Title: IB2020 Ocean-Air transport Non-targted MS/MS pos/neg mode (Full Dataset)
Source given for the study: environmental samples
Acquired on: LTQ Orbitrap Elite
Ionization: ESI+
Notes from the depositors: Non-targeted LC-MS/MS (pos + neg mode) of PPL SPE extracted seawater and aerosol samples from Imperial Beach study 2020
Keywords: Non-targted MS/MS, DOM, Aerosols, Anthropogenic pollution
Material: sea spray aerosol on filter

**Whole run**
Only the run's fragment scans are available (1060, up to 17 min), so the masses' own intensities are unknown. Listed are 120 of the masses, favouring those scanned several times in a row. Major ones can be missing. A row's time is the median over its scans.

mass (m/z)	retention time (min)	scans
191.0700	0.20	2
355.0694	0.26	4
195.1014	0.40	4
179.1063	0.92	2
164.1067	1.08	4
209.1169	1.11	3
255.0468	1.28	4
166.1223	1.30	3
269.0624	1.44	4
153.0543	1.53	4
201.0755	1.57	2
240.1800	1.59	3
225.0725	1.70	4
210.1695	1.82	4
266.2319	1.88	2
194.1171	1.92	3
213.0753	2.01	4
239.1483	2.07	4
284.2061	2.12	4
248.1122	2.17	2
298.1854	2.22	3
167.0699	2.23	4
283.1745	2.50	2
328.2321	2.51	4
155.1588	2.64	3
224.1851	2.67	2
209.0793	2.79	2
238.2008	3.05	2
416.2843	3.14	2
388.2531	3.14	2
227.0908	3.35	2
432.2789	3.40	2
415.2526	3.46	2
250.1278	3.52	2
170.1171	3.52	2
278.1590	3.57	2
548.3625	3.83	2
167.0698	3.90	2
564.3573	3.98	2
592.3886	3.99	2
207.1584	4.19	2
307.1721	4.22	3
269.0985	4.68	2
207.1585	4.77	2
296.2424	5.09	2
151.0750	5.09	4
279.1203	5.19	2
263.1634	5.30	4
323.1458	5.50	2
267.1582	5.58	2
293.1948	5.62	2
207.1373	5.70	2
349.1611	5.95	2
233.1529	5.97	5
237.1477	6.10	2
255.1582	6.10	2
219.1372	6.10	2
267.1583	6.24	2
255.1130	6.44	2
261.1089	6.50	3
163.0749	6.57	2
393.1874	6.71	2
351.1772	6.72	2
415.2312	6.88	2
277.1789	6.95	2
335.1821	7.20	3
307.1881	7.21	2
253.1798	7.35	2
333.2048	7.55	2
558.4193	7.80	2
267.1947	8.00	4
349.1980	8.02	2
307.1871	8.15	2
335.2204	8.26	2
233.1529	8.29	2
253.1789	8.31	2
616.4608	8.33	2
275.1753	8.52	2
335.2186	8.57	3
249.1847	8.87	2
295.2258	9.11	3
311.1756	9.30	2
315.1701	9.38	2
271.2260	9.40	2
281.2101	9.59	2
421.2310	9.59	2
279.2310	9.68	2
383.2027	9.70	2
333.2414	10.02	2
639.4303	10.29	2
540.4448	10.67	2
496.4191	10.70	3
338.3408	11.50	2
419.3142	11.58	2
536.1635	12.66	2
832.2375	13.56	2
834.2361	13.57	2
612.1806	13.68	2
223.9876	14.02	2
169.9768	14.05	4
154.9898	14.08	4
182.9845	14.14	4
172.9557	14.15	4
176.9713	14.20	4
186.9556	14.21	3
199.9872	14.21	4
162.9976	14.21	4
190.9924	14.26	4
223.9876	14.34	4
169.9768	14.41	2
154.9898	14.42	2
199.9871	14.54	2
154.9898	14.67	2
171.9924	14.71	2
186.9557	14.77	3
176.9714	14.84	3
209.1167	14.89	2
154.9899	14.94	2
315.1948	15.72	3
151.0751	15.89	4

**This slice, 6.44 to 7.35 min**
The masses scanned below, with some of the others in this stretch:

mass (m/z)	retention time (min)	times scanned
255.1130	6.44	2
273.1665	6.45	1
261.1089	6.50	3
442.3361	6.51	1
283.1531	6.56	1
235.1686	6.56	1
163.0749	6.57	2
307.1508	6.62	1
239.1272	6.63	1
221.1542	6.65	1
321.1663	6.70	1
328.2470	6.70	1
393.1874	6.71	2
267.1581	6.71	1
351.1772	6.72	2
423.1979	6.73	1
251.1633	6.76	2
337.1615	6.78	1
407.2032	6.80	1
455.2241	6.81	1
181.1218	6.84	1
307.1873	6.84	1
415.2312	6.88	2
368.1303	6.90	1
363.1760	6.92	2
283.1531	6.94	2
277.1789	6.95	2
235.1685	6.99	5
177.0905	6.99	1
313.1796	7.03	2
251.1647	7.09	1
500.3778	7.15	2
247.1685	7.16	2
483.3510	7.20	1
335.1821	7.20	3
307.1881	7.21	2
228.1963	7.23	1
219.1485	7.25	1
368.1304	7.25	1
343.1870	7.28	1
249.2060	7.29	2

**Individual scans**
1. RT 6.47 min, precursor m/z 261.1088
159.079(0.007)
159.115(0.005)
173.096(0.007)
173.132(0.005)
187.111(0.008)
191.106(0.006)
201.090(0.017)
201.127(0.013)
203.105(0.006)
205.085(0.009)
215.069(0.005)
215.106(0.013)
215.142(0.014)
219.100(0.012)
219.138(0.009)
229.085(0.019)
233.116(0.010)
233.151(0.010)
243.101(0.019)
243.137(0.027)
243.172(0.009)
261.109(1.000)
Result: Tentative composition C13H18NaO4+. A better scan would help confirm this.

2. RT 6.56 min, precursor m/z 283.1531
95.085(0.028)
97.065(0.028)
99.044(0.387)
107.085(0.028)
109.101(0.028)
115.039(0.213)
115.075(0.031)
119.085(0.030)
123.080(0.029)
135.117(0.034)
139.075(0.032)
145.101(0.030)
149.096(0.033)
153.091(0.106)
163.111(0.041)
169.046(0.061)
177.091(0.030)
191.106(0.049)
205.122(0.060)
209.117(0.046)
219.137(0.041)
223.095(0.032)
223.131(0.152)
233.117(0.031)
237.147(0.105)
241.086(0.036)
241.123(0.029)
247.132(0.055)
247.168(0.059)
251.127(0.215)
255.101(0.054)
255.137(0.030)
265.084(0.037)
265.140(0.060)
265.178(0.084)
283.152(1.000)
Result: Ion C15H23O5+, likely [M+H]+ of C15H22O5; structure open. Estimated probability 0.76.
Structure candidates for C15H22O5 [M+H]+, most likely first: artemisinin, CC1CCC2C(C)C(=O)OC3OC4(C)CCC1C32OO4 (0.21); something else (0.79)
Annotated peaks: m/z 283.152 C15H23O5+ precursor; m/z 251.127 C14H19O4+; m/z 247.132 C15H19O3+; m/z 237.147 C14H21O3+; m/z 223.131 C13H19O3+; m/z 223.095 C12H15O4+; m/z 219.137 C14H19O2+; m/z 209.117 C12H17O3+; m/z 205.122 C13H17O2+; m/z 191.106 C12H15O2+; m/z 177.091 C11H13O2+; m/z 163.111 C11H15O+; m/z 153.091 C9H13O2+; m/z 149.096 C10H13O+; m/z 145.101 C11H13+; m/z 139.075 C8H11O2+; m/z 135.117 C10H15+; m/z 123.080 C8H11O+; m/z 119.085 C9H11+; m/z 115.075 C6H11O2+; m/z 115.039 C5H7O3+; m/z 109.101 C8H13+; m/z 107.085 C8H11+; m/z 99.044 C5H7O2+; m/z 97.065 C6H9O+; m/z 95.085 C7H11+

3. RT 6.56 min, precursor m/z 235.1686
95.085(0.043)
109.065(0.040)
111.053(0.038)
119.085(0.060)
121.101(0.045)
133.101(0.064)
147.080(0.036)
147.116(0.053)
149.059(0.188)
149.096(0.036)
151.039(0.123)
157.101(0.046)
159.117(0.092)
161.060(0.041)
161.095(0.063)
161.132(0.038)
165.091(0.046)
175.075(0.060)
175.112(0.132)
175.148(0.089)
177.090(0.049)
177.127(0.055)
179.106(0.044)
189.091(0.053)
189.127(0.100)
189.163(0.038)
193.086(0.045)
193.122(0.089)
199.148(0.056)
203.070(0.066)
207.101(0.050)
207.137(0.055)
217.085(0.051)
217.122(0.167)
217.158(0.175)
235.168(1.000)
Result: Composition C15H23O2+; not identified further. Estimated probability 1.00.
Annotated peaks: m/z 235.168 C15H23O2+ precursor; m/z 217.158 C15H21O+; m/z 207.137 C13H19O2+; m/z 199.148 C15H19+; m/z 193.122 C12H17O2+; m/z 189.163 C14H21+; m/z 189.127 C13H17O+; m/z 179.106 C11H15O2+; m/z 177.127 C12H17O+; m/z 177.090 C11H13O2+; m/z 175.148 C13H19+; m/z 175.112 C12H15O+; m/z 165.091 C10H13O2+; m/z 161.132 C12H17+; m/z 161.095 C11H13O+; m/z 159.117 C12H15+; m/z 157.101 C12H13+; m/z 149.096 C10H13O+; m/z 149.059 C9H9O2+; m/z 147.116 C11H15+; m/z 147.080 C10H11O+; m/z 133.101 C10H13+; m/z 121.101 C9H13+; m/z 119.085 C9H11+; m/z 109.065 C7H9O+; m/z 95.085 C7H11+

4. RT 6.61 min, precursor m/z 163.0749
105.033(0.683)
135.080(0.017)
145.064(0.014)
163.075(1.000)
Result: Composition C10H11O2+; not identified further. Estimated probability 1.00.
Annotated peaks: m/z 163.075 C10H11O2+ precursor; m/z 105.033 C7H5O+

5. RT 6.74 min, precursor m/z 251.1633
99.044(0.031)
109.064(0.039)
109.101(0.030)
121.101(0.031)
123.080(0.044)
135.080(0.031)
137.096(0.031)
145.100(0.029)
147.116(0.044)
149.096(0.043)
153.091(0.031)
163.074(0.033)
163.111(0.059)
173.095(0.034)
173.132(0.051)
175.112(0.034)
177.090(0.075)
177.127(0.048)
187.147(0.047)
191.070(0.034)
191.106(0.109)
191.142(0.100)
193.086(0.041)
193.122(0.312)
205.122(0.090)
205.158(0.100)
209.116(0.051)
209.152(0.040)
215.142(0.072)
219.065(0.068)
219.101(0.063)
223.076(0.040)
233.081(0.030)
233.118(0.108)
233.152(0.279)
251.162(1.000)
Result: Composition C15H23O3+; not identified further. Estimated probability 1.00.
Annotated peaks: m/z 251.162 C15H23O3+ precursor; m/z 233.152 C15H21O2+; m/z 215.142 C15H19O+; m/z 209.152 C13H21O2+; m/z 209.116 C12H17O3+; m/z 205.158 C14H21O+; m/z 205.122 C13H17O2+; m/z 193.122 C12H17O2+; m/z 193.086 C11H13O3+; m/z 191.142 C13H19O+; m/z 191.106 C12H15O2+; m/z 187.147 C14H19+; m/z 177.127 C12H17O+; m/z 177.090 C11H13O2+; m/z 175.112 C12H15O+; m/z 173.132 C13H17+; m/z 173.095 C12H13O+; m/z 163.111 C11H15O+; m/z 163.074 C10H11O2+; m/z 153.091 C9H13O2+; m/z 149.096 C10H13O+; m/z 147.116 C11H15+; m/z 145.100 C11H13+; m/z 137.096 C9H13O+; m/z 135.080 C9H11O+; m/z 123.080 C8H11O+; m/z 121.101 C9H13+; m/z 109.101 C8H13+; m/z 109.064 C7H9O+; m/z 99.044 C5H7O2+

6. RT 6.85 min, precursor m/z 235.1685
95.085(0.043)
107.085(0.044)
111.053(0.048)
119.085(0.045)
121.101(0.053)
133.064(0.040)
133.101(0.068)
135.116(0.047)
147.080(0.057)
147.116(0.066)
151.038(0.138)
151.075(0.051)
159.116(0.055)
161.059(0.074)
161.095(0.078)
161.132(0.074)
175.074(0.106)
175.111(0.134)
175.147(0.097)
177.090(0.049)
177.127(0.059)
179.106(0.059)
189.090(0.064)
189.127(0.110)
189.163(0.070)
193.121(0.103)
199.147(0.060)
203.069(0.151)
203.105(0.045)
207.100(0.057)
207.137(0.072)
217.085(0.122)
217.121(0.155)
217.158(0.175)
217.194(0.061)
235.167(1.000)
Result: Composition C15H23O2+; not identified further. Estimated probability 1.00.
Annotated peaks: m/z 235.167 C15H23O2+ precursor; m/z 217.158 C15H21O+; m/z 207.137 C13H19O2+; m/z 199.147 C15H19+; m/z 193.121 C12H17O2+; m/z 189.163 C14H21+; m/z 189.127 C13H17O+; m/z 179.106 C11H15O2+; m/z 177.127 C12H17O+; m/z 177.090 C11H13O2+; m/z 175.147 C13H19+; m/z 175.111 C12H15O+; m/z 161.132 C12H17+; m/z 161.095 C11H13O+; m/z 159.116 C12H15+; m/z 151.075 C9H11O2+; m/z 147.116 C11H15+; m/z 147.080 C10H11O+; m/z 135.116 C10H15+; m/z 133.101 C10H13+; m/z 133.064 C9H9O+; m/z 121.101 C9H13+; m/z 119.085 C9H11+; m/z 107.085 C8H11+; m/z 95.085 C7H11+

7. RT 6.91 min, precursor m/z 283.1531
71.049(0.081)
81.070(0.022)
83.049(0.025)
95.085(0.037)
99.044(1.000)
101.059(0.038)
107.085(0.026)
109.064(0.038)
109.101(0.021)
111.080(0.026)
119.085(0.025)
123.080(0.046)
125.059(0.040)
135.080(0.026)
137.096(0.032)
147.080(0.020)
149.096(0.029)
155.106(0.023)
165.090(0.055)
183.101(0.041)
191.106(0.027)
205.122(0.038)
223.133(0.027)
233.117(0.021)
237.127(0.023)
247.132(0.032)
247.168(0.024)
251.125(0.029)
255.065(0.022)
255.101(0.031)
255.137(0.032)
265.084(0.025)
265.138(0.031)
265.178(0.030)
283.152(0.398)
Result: Composition C15H23O5+; not identified further. Estimated probability 1.00.
Structure candidates for C15H22O5 [M+H]+, most likely first: artemisinin, CC1CCC2C(C)C(=O)OC3OC4(C)CCC1C32OO4 (0.08); 2,5,8,11,14-Pentadecanepentone, CC(=O)CCC(=O)CCC(=O)CCC(=O)CCC(C)=O (0.05); something else (0.87)
Annotated peaks: m/z 283.152 C15H23O5+ precursor; m/z 183.101 C10H15O3+; m/z 165.090 C10H13O2+; m/z 123.080 C8H11O+; m/z 99.044 C5H7O2+; m/z 71.049 C4H7O+

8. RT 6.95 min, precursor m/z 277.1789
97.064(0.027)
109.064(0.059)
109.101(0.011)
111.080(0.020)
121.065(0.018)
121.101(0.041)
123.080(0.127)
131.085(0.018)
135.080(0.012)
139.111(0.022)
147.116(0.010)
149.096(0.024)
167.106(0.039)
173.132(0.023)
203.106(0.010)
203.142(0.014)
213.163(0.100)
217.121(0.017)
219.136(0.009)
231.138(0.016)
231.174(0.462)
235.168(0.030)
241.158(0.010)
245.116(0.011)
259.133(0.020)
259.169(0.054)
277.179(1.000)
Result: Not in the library, but it fragments like Steviol (C=C1CC23CCC4C(C)(C(=O)O)CCCC4(C)C2CCC1(O)C3) offset by -42.0470 = -C3H6. So [M+H]+ of C17H24O3. The link is tentative.
Annotated peaks: m/z 277.179 C17H25O3+ precursor; m/z 259.169 C17H23O2+; m/z 241.158 C17H21O+; m/z 231.174 C16H23O+; m/z 219.136 C14H19O2+; m/z 213.163 C16H21+; m/z 203.142 C14H19O+; m/z 173.132 C13H17+; m/z 149.096 C10H13O+; m/z 147.116 C11H15+; m/z 139.111 C9H15O+; m/z 135.080 C9H11O+; m/z 131.085 C10H11+; m/z 123.080 C8H11O+; m/z 121.101 C9H13+; m/z 121.065 C8H9O+; m/z 111.080 C7H11O+; m/z 109.101 C8H13+; m/z 97.064 C6H9O+

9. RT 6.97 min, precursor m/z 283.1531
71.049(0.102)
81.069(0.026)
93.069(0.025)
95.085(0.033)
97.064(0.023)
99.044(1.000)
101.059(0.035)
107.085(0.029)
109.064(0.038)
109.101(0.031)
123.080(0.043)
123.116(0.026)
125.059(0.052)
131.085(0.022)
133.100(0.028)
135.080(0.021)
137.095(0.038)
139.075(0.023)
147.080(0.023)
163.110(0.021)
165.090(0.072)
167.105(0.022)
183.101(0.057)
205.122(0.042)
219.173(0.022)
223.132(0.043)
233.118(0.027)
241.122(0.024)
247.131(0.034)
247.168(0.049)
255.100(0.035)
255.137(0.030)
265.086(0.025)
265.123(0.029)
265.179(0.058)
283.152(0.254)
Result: Composition C15H23O5+; not identified further. Estimated probability 1.00.
Annotated peaks: m/z 283.152 C15H23O5+ precursor; m/z 223.132 C13H19O3+; m/z 205.122 C13H17O2+; m/z 183.101 C10H15O3+; m/z 165.090 C10H13O2+; m/z 125.059 C7H9O2+; m/z 123.080 C8H11O+; m/z 99.044 C5H7O2+; m/z 71.049 C4H7O+

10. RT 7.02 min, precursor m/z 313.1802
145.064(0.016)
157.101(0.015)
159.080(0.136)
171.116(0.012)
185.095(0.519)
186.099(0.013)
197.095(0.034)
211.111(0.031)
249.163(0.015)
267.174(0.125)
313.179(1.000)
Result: Ion C20H25O3+, likely [M+H]+ of C20H24O3; structure open. Estimated probability 0.95.
Structure candidates, most likely first: C=C(C)c1ccc2c(c1)C(=O)CC1C(C)(C(=O)O)CCCC21C as [M+H]+ (in silico) (0.15); 15-Hydroxy-7-oxodehydroabietic acid, CC(C)(O)c1ccc2c(c1)C(=O)CC1C(C)(C(=O)O)CCCC21C as [M+H-H2O]+ (0.03); something else (0.82)
Annotated peaks: m/z 313.179 C20H25O3+ precursor; m/z 267.174 C19H23O+; m/z 211.111 C15H15O+; m/z 197.095 C14H13O+; m/z 185.095 C13H13O+; m/z 159.080 C11H11O+

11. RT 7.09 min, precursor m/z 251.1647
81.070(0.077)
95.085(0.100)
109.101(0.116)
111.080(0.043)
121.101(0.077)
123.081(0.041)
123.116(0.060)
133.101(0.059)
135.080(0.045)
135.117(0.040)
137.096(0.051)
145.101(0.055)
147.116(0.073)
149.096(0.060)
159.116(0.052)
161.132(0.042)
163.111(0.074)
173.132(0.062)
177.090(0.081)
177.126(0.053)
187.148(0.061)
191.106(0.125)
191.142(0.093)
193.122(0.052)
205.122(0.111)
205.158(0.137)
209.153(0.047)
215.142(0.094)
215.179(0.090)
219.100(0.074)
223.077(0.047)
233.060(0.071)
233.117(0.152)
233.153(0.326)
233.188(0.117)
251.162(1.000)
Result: Losses from the precursor: 2 H2O to 215.142, C2H6O to 205.122. Low-mass fragments fit 173.132 C13H17+, 163.111 C11H15O+, 161.132 C12H17+, 159.116 C12H15+, 149.096 C10H13O+, 147.116 C11H15+, 145.101 C11H13+, 137.096 C9H13O+, 135.117 C10H15+, 135.080 C9H11O+, 133.101 C10H13+, 123.116 C9H15+, 121.101 C9H13+, 111.080 C7H11O+, 109.101 C8H13+, 95.085 C7H11+, 81.070 C6H9+. No confident formula. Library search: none.

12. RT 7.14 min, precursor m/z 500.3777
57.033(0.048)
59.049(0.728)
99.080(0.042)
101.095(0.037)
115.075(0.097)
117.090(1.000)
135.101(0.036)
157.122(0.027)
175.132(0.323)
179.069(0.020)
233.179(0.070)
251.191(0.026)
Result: [M+NH4]+ of C24H50O9, probably PPG (8), CC(O)COC(C)COC(C)COC(C)COC(C)COC(C)COC(C)COC(C)CO. Estimated probability 0.71.
Structure candidates for C24H50O9 [M+NH4]+, most likely first: PPG (8), CC(O)COC(C)COC(C)COC(C)COC(C)COC(C)COC(C)COC(C)CO (0.71); CC(O)COC(C)COC(C)COC(C)COCC(C)OCC(C)OCC(C)OCC(C)O (0.06); something else (0.23)
Annotated peaks: m/z 175.132 C9H19O3+; m/z 117.090 C6H13O2+; m/z 115.075 C6H11O2+; m/z 99.080 C6H11O+; m/z 59.049 C3H7O+; m/z 57.033 C3H5O+

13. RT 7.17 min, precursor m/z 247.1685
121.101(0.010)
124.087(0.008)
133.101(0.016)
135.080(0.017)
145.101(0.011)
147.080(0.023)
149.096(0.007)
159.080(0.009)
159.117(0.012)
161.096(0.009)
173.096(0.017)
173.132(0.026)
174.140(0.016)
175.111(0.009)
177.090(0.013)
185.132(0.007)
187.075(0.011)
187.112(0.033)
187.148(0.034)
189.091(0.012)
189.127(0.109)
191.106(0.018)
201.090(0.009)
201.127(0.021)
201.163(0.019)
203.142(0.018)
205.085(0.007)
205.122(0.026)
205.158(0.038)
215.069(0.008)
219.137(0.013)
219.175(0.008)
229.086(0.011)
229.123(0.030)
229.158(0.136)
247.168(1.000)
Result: Composition C16H23O2+; not identified further. Estimated probability 1.00.
Annotated peaks: m/z 247.168 C16H23O2+ precursor; m/z 229.158 C16H21O+; m/z 219.137 C14H19O2+; m/z 205.158 C14H21O+; m/z 205.122 C13H17O2+; m/z 203.142 C14H19O+; m/z 201.163 C15H21+; m/z 201.127 C14H17O+; m/z 191.106 C12H15O2+; m/z 189.127 C13H17O+; m/z 189.091 C12H13O2+; m/z 187.148 C14H19+; m/z 187.112 C13H15O+; m/z 185.132 C14H17+; m/z 177.090 C11H13O2+; m/z 175.111 C12H15O+; m/z 174.140 C13H18+•; m/z 173.132 C13H17+; m/z 173.096 C12H13O+; m/z 161.096 C11H13O+; m/z 159.117 C12H15+; m/z 159.080 C11H11O+; m/z 149.096 C10H13O+; m/z 147.080 C10H11O+; m/z 145.101 C11H13+; m/z 135.080 C9H11O+; m/z 133.101 C10H13+; m/z 121.101 C9H13+

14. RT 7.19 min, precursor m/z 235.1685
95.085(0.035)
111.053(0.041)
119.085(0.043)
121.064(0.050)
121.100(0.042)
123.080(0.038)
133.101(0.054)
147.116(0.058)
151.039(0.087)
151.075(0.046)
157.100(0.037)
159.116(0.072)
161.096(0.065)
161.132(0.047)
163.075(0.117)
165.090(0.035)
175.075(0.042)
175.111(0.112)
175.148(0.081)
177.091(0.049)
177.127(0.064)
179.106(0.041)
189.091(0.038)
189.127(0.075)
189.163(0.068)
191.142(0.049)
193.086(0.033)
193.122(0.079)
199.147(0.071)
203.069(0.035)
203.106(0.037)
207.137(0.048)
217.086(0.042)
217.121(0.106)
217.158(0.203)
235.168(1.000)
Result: Composition C15H23O2+; not identified further. Estimated probability 0.92.
Annotated peaks: m/z 235.168 C15H23O2+ precursor; m/z 217.158 C15H21O+; m/z 207.137 C13H19O2+; m/z 199.147 C15H19+; m/z 193.122 C12H17O2+; m/z 191.142 C13H19O+; m/z 189.163 C14H21+; m/z 189.127 C13H17O+; m/z 179.106 C11H15O2+; m/z 177.127 C12H17O+; m/z 177.091 C11H13O2+; m/z 175.148 C13H19+; m/z 175.111 C12H15O+; m/z 165.090 C10H13O2+; m/z 163.075 C10H11O2+; m/z 161.132 C12H17+; m/z 161.096 C11H13O+; m/z 159.116 C12H15+; m/z 157.100 C12H13+; m/z 151.075 C9H11O2+; m/z 147.116 C11H15+; m/z 133.101 C10H13+; m/z 123.080 C8H11O+; m/z 121.100 C9H13+; m/z 121.064 C8H9O+; m/z 119.085 C9H11+; m/z 95.085 C7H11+

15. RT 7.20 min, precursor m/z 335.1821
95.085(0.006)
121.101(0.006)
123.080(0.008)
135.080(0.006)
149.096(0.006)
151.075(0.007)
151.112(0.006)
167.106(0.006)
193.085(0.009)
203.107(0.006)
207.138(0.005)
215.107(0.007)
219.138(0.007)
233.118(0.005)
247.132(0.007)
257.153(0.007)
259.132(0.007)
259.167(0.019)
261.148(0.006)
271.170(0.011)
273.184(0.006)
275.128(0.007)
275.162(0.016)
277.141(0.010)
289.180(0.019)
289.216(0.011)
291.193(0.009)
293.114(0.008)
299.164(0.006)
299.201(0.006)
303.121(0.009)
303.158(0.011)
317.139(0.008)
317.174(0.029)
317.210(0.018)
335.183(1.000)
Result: Tentative composition C17H28NaO5+. A better scan would help confirm this.

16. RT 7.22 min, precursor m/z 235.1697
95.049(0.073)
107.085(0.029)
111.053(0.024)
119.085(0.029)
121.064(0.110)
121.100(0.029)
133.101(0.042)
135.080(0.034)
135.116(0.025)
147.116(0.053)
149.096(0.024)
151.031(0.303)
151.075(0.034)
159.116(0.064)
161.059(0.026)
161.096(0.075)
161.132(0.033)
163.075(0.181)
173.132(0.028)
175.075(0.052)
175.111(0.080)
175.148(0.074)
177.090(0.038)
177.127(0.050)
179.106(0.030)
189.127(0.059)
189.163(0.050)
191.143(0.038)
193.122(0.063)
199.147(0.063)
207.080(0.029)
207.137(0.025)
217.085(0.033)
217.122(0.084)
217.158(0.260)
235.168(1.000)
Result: Composition C15H23O2+; not identified further. Estimated probability 0.92.
Annotated peaks: m/z 235.168 C15H23O2+ precursor; m/z 217.158 C15H21O+; m/z 207.137 C13H19O2+; m/z 199.147 C15H19+; m/z 193.122 C12H17O2+; m/z 191.143 C13H19O+; m/z 189.163 C14H21+; m/z 189.127 C13H17O+; m/z 179.106 C11H15O2+; m/z 177.127 C12H17O+; m/z 177.090 C11H13O2+; m/z 175.148 C13H19+; m/z 175.111 C12H15O+; m/z 173.132 C13H17+; m/z 163.075 C10H11O2+; m/z 161.132 C12H17+; m/z 161.096 C11H13O+; m/z 159.116 C12H15+; m/z 151.075 C9H11O2+; m/z 149.096 C10H13O+; m/z 147.116 C11H15+; m/z 135.116 C10H15+; m/z 135.080 C9H11O+; m/z 133.101 C10H13+; m/z 121.100 C9H13+; m/z 121.064 C8H9O+; m/z 119.085 C9H11+; m/z 107.085 C8H11+; m/z 95.049 C6H7O+

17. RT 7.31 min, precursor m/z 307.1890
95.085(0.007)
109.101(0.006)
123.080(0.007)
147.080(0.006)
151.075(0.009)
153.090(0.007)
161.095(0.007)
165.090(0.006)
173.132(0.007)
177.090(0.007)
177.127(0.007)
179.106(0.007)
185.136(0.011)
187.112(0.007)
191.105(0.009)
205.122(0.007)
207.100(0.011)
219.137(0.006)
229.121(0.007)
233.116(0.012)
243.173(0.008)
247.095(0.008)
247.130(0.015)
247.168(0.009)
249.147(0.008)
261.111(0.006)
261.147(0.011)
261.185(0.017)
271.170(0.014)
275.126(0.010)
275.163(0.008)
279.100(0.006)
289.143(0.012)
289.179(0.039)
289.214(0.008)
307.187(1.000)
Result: Losses from the precursor: H2O to 289.179, CH4O to 275.163, C2H6O to 261.147, C2H4O2 to 247.168. Low-mass fragments fit 173.132 C13H17+, 147.080 C10H11O+, 123.080 C8H11O+, 109.101 C8H13+, 95.085 C7H11+. No confident formula. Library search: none.

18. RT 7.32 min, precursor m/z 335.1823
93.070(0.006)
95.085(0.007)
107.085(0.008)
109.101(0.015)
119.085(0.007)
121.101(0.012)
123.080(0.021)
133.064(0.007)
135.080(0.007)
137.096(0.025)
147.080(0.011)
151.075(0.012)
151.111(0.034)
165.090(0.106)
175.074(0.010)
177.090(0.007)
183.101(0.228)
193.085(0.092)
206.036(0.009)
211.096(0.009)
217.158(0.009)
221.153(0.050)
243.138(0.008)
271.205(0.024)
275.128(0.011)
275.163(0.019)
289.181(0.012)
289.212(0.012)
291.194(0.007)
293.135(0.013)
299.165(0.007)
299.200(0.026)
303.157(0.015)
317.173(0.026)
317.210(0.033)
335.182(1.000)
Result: Tentative composition C17H28NaO5+. A better scan would help confirm this. Estimated probability 0.86.
Annotated peaks: m/z 335.182 C17H28NaO5+ precursor; m/z 293.135 C14H22NaO5+; m/z 275.163 C17H23O3+; m/z 221.153 C14H21O2+; m/z 193.085 C11H13O3+; m/z 183.101 C10H15O3+; m/z 175.074 C11H11O2+; m/z 165.090 C10H13O2+; m/z 151.111 C10H15O+; m/z 151.075 C9H11O2+; m/z 147.080 C10H11O+; m/z 137.096 C9H13O+; m/z 123.080 C8H11O+; m/z 121.101 C9H13+; m/z 109.101 C8H13+

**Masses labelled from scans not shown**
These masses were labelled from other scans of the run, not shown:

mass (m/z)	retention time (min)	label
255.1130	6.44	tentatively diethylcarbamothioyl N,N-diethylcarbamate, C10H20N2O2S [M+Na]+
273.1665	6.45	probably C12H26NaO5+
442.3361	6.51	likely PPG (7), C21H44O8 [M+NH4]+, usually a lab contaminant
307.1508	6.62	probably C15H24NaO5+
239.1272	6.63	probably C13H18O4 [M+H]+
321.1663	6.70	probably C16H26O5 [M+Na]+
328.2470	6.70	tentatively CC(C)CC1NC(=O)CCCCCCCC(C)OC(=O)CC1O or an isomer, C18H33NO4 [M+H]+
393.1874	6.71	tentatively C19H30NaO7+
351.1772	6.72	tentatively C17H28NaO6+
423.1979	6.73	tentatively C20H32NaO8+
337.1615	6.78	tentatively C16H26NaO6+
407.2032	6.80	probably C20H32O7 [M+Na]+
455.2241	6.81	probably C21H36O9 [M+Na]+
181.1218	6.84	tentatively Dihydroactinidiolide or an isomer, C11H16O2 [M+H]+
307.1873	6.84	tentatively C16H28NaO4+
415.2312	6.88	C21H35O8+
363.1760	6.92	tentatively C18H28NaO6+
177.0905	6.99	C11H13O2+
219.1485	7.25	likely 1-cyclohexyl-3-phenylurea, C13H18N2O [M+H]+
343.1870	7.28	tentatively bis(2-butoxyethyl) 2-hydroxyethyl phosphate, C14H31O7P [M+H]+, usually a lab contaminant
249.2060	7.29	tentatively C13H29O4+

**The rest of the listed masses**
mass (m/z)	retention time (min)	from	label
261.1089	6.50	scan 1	tentatively C13H18NaO4+
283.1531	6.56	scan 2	probably C15H22O5 [M+H]+
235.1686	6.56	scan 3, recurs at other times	C15H23O2+ (perhaps background, or a peak's tail)
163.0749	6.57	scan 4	C10H11O2+
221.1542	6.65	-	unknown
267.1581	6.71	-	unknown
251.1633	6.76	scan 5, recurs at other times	C15H23O3+ (perhaps background, or a peak's tail)
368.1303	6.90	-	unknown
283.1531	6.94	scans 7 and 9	C15H23O5+
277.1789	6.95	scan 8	probably C17H24O3 [M+H]+
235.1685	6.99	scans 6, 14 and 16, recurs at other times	C15H23O2+ (perhaps background, or a peak's tail)
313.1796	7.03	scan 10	probably C20H24O3 [M+H]+
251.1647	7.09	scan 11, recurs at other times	unknown (perhaps background, or a peak's tail)
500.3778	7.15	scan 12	likely PPG (8), C24H50O9 [M+NH4]+, usually a lab contaminant
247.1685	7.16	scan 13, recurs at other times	C16H23O2+ (perhaps background, or a peak's tail)
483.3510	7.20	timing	probably [M+H]+ of the molecule that gives 500.3778 (likely PPG (8)), usually a lab contaminant
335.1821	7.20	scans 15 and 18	tentatively C17H28NaO5+
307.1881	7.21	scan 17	unknown
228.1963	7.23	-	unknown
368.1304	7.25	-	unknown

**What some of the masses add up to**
- At 7.15 min, 2 masses probably come from one molecule, likely PPG (8) (C24H50O9), usually a lab contaminant: 500.3778 [M+NH4]+ and 483.3510 [M+H]+.